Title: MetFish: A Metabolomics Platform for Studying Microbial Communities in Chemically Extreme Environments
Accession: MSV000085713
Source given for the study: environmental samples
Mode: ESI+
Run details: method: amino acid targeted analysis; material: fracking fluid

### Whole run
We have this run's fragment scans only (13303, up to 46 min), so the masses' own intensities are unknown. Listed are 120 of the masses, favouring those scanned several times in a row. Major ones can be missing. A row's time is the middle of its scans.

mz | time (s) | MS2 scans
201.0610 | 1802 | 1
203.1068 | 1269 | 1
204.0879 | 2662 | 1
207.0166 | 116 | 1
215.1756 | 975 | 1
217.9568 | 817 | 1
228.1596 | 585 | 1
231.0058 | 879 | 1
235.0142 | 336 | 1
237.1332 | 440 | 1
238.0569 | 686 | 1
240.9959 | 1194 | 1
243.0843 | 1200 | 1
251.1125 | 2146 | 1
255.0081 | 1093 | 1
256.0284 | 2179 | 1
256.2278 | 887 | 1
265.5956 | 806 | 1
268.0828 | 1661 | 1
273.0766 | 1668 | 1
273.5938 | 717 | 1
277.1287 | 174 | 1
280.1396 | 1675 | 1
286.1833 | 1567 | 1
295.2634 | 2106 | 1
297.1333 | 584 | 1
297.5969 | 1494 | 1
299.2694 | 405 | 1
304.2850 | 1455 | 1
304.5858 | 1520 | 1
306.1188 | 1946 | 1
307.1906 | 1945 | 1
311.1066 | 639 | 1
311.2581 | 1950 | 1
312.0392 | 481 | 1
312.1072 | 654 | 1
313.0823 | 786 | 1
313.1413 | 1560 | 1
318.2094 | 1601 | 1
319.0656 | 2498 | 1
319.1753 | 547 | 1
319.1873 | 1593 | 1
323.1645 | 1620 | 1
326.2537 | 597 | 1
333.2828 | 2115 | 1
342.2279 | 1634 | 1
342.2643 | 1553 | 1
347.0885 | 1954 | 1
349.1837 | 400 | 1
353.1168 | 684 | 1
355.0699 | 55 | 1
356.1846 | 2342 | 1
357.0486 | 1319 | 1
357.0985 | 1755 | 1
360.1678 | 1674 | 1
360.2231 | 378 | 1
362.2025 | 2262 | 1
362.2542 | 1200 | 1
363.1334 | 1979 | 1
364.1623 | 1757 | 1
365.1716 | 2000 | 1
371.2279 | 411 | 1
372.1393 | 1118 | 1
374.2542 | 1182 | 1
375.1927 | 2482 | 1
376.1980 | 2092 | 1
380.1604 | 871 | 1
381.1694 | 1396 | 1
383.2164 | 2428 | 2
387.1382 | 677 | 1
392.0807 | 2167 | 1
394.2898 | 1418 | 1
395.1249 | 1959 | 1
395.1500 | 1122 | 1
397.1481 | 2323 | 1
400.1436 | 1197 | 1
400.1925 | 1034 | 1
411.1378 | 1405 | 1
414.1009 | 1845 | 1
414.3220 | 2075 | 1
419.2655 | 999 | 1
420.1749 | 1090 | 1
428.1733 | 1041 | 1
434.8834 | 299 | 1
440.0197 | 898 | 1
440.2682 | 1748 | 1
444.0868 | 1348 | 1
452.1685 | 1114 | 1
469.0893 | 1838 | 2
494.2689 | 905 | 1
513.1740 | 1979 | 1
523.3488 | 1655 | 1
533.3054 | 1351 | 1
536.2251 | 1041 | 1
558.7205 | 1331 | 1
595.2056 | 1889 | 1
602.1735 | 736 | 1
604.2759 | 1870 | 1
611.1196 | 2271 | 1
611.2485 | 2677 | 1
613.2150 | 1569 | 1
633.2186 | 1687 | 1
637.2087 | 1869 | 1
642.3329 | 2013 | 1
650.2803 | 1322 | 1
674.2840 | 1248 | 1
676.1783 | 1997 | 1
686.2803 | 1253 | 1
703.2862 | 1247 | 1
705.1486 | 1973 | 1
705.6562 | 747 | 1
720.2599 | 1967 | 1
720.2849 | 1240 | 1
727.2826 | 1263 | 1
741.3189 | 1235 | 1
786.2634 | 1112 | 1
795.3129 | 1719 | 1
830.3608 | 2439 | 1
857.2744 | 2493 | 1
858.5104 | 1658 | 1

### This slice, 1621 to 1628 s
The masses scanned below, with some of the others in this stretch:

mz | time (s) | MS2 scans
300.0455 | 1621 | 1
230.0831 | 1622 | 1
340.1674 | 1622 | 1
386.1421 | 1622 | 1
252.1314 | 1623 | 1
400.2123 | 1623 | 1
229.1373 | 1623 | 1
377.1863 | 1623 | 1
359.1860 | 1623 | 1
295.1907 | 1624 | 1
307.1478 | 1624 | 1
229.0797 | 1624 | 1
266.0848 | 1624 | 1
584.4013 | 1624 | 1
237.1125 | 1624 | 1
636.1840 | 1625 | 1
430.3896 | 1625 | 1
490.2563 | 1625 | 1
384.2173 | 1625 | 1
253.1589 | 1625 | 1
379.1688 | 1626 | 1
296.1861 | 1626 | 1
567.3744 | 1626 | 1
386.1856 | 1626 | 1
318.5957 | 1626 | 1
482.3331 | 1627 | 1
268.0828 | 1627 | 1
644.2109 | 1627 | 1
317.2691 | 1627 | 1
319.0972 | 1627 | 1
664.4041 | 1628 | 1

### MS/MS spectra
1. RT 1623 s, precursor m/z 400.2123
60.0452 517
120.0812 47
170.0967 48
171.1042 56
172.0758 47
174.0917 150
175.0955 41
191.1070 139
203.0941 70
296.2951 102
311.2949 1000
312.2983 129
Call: Best ion formula, uncertain: C23H30NO5+. This ion alone may not settle the call. Some main peaks are unassigned, so the spectrum may be mixed.

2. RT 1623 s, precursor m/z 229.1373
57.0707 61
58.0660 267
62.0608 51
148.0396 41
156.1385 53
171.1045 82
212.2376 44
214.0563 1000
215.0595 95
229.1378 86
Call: Fragments with one fitting formula: 62.0608 C2H8NO+, 58.0660 C3H8N+, 57.0707 C4H9+.

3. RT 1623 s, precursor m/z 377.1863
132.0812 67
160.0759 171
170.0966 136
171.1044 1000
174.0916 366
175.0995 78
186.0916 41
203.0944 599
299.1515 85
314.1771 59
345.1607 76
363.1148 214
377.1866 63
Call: Tentative formulas, best first: C23H25N2O3+, score 0.85. The first would be C23H24N2O3 as [M+H]+. If C23H25N2O3+: assigned ions: 345.1607 C22H21N2O2+, 186.0916 C12H12NO+, 160.0759 C10H10NO+, 132.0812 C9H10N+.

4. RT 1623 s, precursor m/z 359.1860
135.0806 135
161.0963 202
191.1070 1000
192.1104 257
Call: [M+H]+ of C21H26O5; a weak lead is Bisphenol A (2,3-dihydroxypropyl) glycidyl ether, CC(C)(c1ccc(OCC(O)CO)cc1)c1ccc(OCC2CO2)cc1 or something close to it. Confidence 0.57.
Peaks: 135.0806 C9H11O+; 161.0963 C11H13O+; 191.1070 C12H15O2+
Possible structures for C21H26O5 [M+H]+ (probability): Bisphenol A (2,3-dihydroxypropyl) glycidyl ether, CC(C)(c1ccc(OCC(O)CO)cc1)c1ccc(OCC2CO2)cc1 (0.44); COC(O)COc1ccc(C(C)(C)c2ccc(OCC3CO3)cc2)cc1 (0.04); something else (0.52)

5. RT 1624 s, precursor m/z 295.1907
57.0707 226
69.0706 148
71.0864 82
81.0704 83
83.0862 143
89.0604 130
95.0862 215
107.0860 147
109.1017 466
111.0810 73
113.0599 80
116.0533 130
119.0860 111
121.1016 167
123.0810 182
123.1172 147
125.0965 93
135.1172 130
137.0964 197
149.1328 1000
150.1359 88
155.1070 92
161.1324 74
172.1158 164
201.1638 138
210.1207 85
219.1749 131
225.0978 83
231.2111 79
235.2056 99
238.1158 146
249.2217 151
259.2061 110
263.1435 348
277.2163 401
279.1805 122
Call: Ion C17H27O4+, likely [M+H]+ of C17H26O4; structure open. Confidence 0.83.
Peaks: 57.0707 C4H9+; 69.0706 C5H9+; 71.0864 C5H11+; 81.0704 C6H9+; 83.0862 C6H11+; 95.0862 C7H11+; 107.0860 C8H11+; 109.1017 C8H13+; 111.0810 C7H11O+; 113.0599 C6H9O2+; 119.0860 C9H11+; 121.1016 C9H13+; 123.0810 C8H11O+; 123.1172 C9H15+; 125.0965 C8H13O+; 135.1172 C10H15+; 137.0964 C9H13O+; 149.1328 C11H17+; 155.1070 C9H15O2+; 161.1324 C12H17+; 219.1749 C15H23O+ (C2H4O3 lost)

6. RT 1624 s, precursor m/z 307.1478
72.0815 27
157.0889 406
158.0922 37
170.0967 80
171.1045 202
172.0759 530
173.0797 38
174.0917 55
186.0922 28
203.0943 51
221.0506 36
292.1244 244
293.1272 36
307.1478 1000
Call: Ion C16H23N2O2S+, likely [M+H]+ of C16H22N2O2S; structure open. Confidence 0.87. Class: Naphthalenes.
Peaks: 72.0815 C4H10N+; 157.0889 C11H11N+•; 172.0759 C11H10NO+; 186.0922 C12H12NO+; 292.1244 C15H20N2O2S+•; 307.1478 C16H23N2O2S+ (precursor)

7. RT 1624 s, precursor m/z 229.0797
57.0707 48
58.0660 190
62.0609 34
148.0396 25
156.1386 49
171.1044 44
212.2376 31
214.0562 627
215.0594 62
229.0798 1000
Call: Ion C13H13N2S+, likely [M+H]+ of C13H12N2S; structure open. Confidence 0.97. Class: Naphthalenes.
Peaks: 58.0660 C3H8N+; 214.0562 C12H10N2S+•; 229.0798 C13H13N2S+ (precursor)
Possible structures for C13H12N2S [M+H]+ (probability): [4-(dimethylamino)naphthalen-1-yl] thiocyanate, CN(C)c1ccc(SC#N)c2ccccc12 (0.10); something else (0.90)

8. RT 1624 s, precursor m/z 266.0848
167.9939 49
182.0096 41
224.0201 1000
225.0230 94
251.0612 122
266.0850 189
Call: Best ion formula, uncertain: C13H16NO3S+. This spectrum alone may not be enough to confirm it. Some main peaks are unassigned, so the spectrum may be mixed.

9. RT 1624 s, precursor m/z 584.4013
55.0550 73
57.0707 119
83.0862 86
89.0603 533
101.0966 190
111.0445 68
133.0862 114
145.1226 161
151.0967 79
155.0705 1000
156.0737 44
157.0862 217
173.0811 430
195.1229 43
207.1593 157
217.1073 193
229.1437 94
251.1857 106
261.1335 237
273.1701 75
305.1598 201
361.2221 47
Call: Ion C28H58NO11+, likely [M+NH4]+ of C28H54O11; structure open. Confidence 0.99.
Peaks: 55.0550 C4H7+; 57.0707 C4H9+; 83.0862 C6H11+; 89.0603 C4H9O2+; 101.0966 C6H13O+; 111.0445 C6H7O2+; 133.0862 C6H13O3+; 145.1226 C8H17O2+; 151.0967 C6H15O4+; 155.0705 C8H11O3+; 157.0862 C8H13O3+; 173.0811 C8H13O4+; 195.1229 C8H19O5+; 207.1593 C10H23O4+; 217.1073 C10H17O5+; 229.1437 C12H21O4+; 251.1857 C12H27O5+; 261.1335 C12H21O6+; 273.1701 C14H25O5+; 305.1598 C14H25O7+
Possible structures for C28H54O11 [M+NH4]+ (probability): CCCCOCCOCCOCCOCCOC(=O)CCCCC(=O)OCCOCCOCCOCCCC (in silico) (0.17); something else (0.83)

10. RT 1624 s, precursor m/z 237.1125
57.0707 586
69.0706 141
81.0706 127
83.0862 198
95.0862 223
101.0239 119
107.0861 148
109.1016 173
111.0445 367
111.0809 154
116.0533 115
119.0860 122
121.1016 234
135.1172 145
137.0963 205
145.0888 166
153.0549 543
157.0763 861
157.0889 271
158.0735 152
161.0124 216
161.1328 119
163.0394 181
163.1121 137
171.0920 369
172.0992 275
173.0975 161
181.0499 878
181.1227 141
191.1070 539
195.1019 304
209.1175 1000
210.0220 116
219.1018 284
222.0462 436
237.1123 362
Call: Composition C13H17O4+; not identified further. Confidence 0.94.
Peaks: 57.0707 C4H9+; 69.0706 C5H9+; 81.0706 C6H9+; 83.0862 C6H11+; 95.0862 C7H11+; 101.0239 C4H5O3+; 107.0861 C8H11+; 109.1016 C8H13+; 111.0445 C6H7O2+; 111.0809 C7H11O+; 119.0860 C9H11+; 121.1016 C9H13+; 135.1172 C10H15+; 137.0963 C9H13O+; 153.0549 C8H9O3+ (C5H8O lost); 158.0735 C11H10O+•; 163.0394 C9H7O3+ (C4H10O lost); 163.1121 C11H15O+ (C2H2O3 lost); 173.0975 C12H13O+ (CH2O2 + H2O lost); 181.0499 C9H9O4+ (C4H8 lost); 181.1227 C11H17O2+ (C2O2 lost); 191.1070 C12H15O2+ (CH2O2 lost); 195.1019 C11H15O3+ (C2H2O lost); 209.1175 C12H17O3+ (CO lost); 219.1018 C13H15O3+ (H2O lost); 237.1123 C13H17O4+ (precursor)

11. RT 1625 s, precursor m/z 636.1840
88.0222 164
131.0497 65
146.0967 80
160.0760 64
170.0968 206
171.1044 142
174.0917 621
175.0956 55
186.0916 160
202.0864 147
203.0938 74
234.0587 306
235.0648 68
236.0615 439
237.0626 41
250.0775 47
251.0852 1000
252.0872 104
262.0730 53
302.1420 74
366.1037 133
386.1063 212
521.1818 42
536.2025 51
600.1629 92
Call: Fragments with one fitting formula: 146.0967 C10H12N+.

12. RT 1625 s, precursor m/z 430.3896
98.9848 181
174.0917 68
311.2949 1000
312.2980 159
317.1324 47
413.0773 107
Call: Best ion formula, uncertain: C25H52NO4+. Confidence 0.80.
Peaks: 311.2949 C20H39O2+
Possible structures (probability): bis(2-hydroxyethyl)-methyl-(2-octadecanoyloxyethyl)azanium, CCCCCCCCCCCCCCCCCC(=O)OCC[N+](C)(CCO)CCO as [M]+ (0.23); 2-(2-prop-2-enoxyethoxy)ethyl octadecanoate, C=CCOCCOCCOC(=O)CCCCCCCCCCCCCCCCC as [M+NH4]+ (0.07); something else (0.70)

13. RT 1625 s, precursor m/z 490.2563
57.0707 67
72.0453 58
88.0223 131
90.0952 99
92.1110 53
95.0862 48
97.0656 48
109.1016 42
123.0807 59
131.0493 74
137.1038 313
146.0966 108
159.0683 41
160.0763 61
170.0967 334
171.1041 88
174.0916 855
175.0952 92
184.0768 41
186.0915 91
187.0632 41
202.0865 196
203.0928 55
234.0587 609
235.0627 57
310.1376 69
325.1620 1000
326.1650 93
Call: Fragments with one fitting formula: 146.0966 C10H12N+, 72.0453 C3H6NO+, 57.0707 C4H9+.

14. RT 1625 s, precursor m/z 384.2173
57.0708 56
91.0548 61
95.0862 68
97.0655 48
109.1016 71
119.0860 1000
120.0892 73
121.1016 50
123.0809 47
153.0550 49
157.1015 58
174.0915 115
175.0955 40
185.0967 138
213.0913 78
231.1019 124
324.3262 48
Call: Best ion formula, uncertain: C23H30NO4+. Confidence 0.54.
Peaks: 57.0708 C4H9+; 91.0548 C7H7+; 95.0862 C7H11+; 97.0655 C6H9O+; 109.1016 C8H13+; 119.0860 C9H11+; 121.1016 C9H13+; 123.0809 C8H11O+; 153.0550 C8H9O3+; 157.1015 C12H13+; 185.0967 C13H13O+; 213.0913 C14H13O2+; 231.1019 C14H15O3+

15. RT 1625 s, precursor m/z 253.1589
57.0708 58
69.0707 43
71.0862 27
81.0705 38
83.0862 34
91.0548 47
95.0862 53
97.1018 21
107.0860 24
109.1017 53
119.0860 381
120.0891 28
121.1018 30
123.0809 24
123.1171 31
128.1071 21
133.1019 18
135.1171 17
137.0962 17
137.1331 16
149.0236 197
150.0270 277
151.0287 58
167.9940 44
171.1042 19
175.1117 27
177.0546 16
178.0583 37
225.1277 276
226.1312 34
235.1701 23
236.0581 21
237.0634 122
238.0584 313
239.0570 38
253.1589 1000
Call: Composition C18H21O+; not identified further.

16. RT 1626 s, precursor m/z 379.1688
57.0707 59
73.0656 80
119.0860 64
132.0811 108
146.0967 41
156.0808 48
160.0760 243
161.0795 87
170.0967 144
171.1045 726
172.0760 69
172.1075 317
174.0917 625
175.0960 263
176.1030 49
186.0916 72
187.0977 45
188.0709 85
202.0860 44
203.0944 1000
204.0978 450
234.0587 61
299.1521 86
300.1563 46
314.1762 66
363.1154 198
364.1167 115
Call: Fragments with one fitting formula: 132.0811 C9H10N+, 119.0860 C9H11+, 73.0656 C4H9O+, 57.0707 C4H9+. Tentative formulas, best first: C19H27N2O4S+, score 0.17.

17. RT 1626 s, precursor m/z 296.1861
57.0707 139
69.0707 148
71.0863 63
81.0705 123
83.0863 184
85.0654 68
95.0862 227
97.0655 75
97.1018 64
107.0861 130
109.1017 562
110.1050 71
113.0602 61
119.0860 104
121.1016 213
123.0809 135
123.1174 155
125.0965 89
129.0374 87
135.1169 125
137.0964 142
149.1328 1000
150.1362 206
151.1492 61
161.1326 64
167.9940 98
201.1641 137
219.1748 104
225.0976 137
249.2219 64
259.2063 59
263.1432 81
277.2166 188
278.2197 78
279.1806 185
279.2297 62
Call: Composition C16H26NO4+; not identified further. Confidence 0.98.
Peaks: 57.0707 C4H9+; 69.0707 C5H9+; 71.0863 C5H11+; 81.0705 C6H9+; 83.0863 C6H11+; 85.0654 C5H9O+; 95.0862 C7H11+; 97.0655 C6H9O+; 97.1018 C7H13+; 107.0861 C8H11+; 109.1017 C8H13+; 113.0602 C6H9O2+; 119.0860 C9H11+; 121.1016 C9H13+; 123.0809 C8H11O+; 123.1174 C9H15+; 125.0965 C8H13O+; 135.1169 C10H15+; 137.0964 C9H13O+; 149.1328 C11H17+; 151.1492 C11H19+; 161.1326 C12H17+; 201.1641 C15H21+ (CH5NO4 lost); 219.1748 C15H23O+ (CH3NO3 lost)

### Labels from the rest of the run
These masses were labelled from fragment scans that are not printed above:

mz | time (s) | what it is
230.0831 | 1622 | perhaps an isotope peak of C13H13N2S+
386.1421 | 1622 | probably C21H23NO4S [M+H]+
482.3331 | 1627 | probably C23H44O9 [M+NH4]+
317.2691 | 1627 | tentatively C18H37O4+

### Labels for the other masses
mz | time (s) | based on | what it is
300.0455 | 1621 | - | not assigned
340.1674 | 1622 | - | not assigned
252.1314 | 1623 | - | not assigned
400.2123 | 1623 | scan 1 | tentatively C23H30NO5+ (the spectrum may be mixed)
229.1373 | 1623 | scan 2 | not assigned
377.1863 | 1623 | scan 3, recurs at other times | not assigned (perhaps background, or a peak's tail)
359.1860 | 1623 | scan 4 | tentatively Bisphenol A (2,3-dihydroxypropyl) glycidyl ether or an isomer, C21H26O5 [M+H]+, usually a lab contaminant
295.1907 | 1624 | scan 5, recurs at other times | probably C17H26O4 [M+H]+ (perhaps background, or a peak's tail)
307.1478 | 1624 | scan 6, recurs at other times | probably C16H22N2O2S [M+H]+ (perhaps background, or a peak's tail)
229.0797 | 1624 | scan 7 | probably C13H12N2S [M+H]+
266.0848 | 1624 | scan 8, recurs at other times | tentatively C13H16NO3S+ (the spectrum may be mixed) (perhaps background, or a peak's tail)
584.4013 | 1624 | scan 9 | probably C28H54O11 [M+NH4]+
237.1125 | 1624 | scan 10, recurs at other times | C13H17O4+ (perhaps background, or a peak's tail)
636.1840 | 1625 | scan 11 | not assigned
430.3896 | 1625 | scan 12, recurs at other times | tentatively C25H52NO4+ (perhaps background, or a peak's tail)
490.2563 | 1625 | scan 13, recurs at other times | not assigned (perhaps background, or a peak's tail)
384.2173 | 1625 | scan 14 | tentatively C23H30NO4+
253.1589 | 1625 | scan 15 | probably C18H21O+
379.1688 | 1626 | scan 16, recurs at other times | not assigned (perhaps background, or a peak's tail)
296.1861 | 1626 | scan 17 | C16H26NO4+
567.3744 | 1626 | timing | probably [M+H]+ of the molecule that gives 584.4013 (C28H54O11)
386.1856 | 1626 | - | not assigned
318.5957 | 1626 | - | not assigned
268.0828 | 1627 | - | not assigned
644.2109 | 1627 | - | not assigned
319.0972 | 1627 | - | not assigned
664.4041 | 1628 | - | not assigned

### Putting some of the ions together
- At 1624 s, 2 masses probably come from one molecule, C28H54O11: 584.4013 [M+NH4]+ and 567.3744 [M+H]+.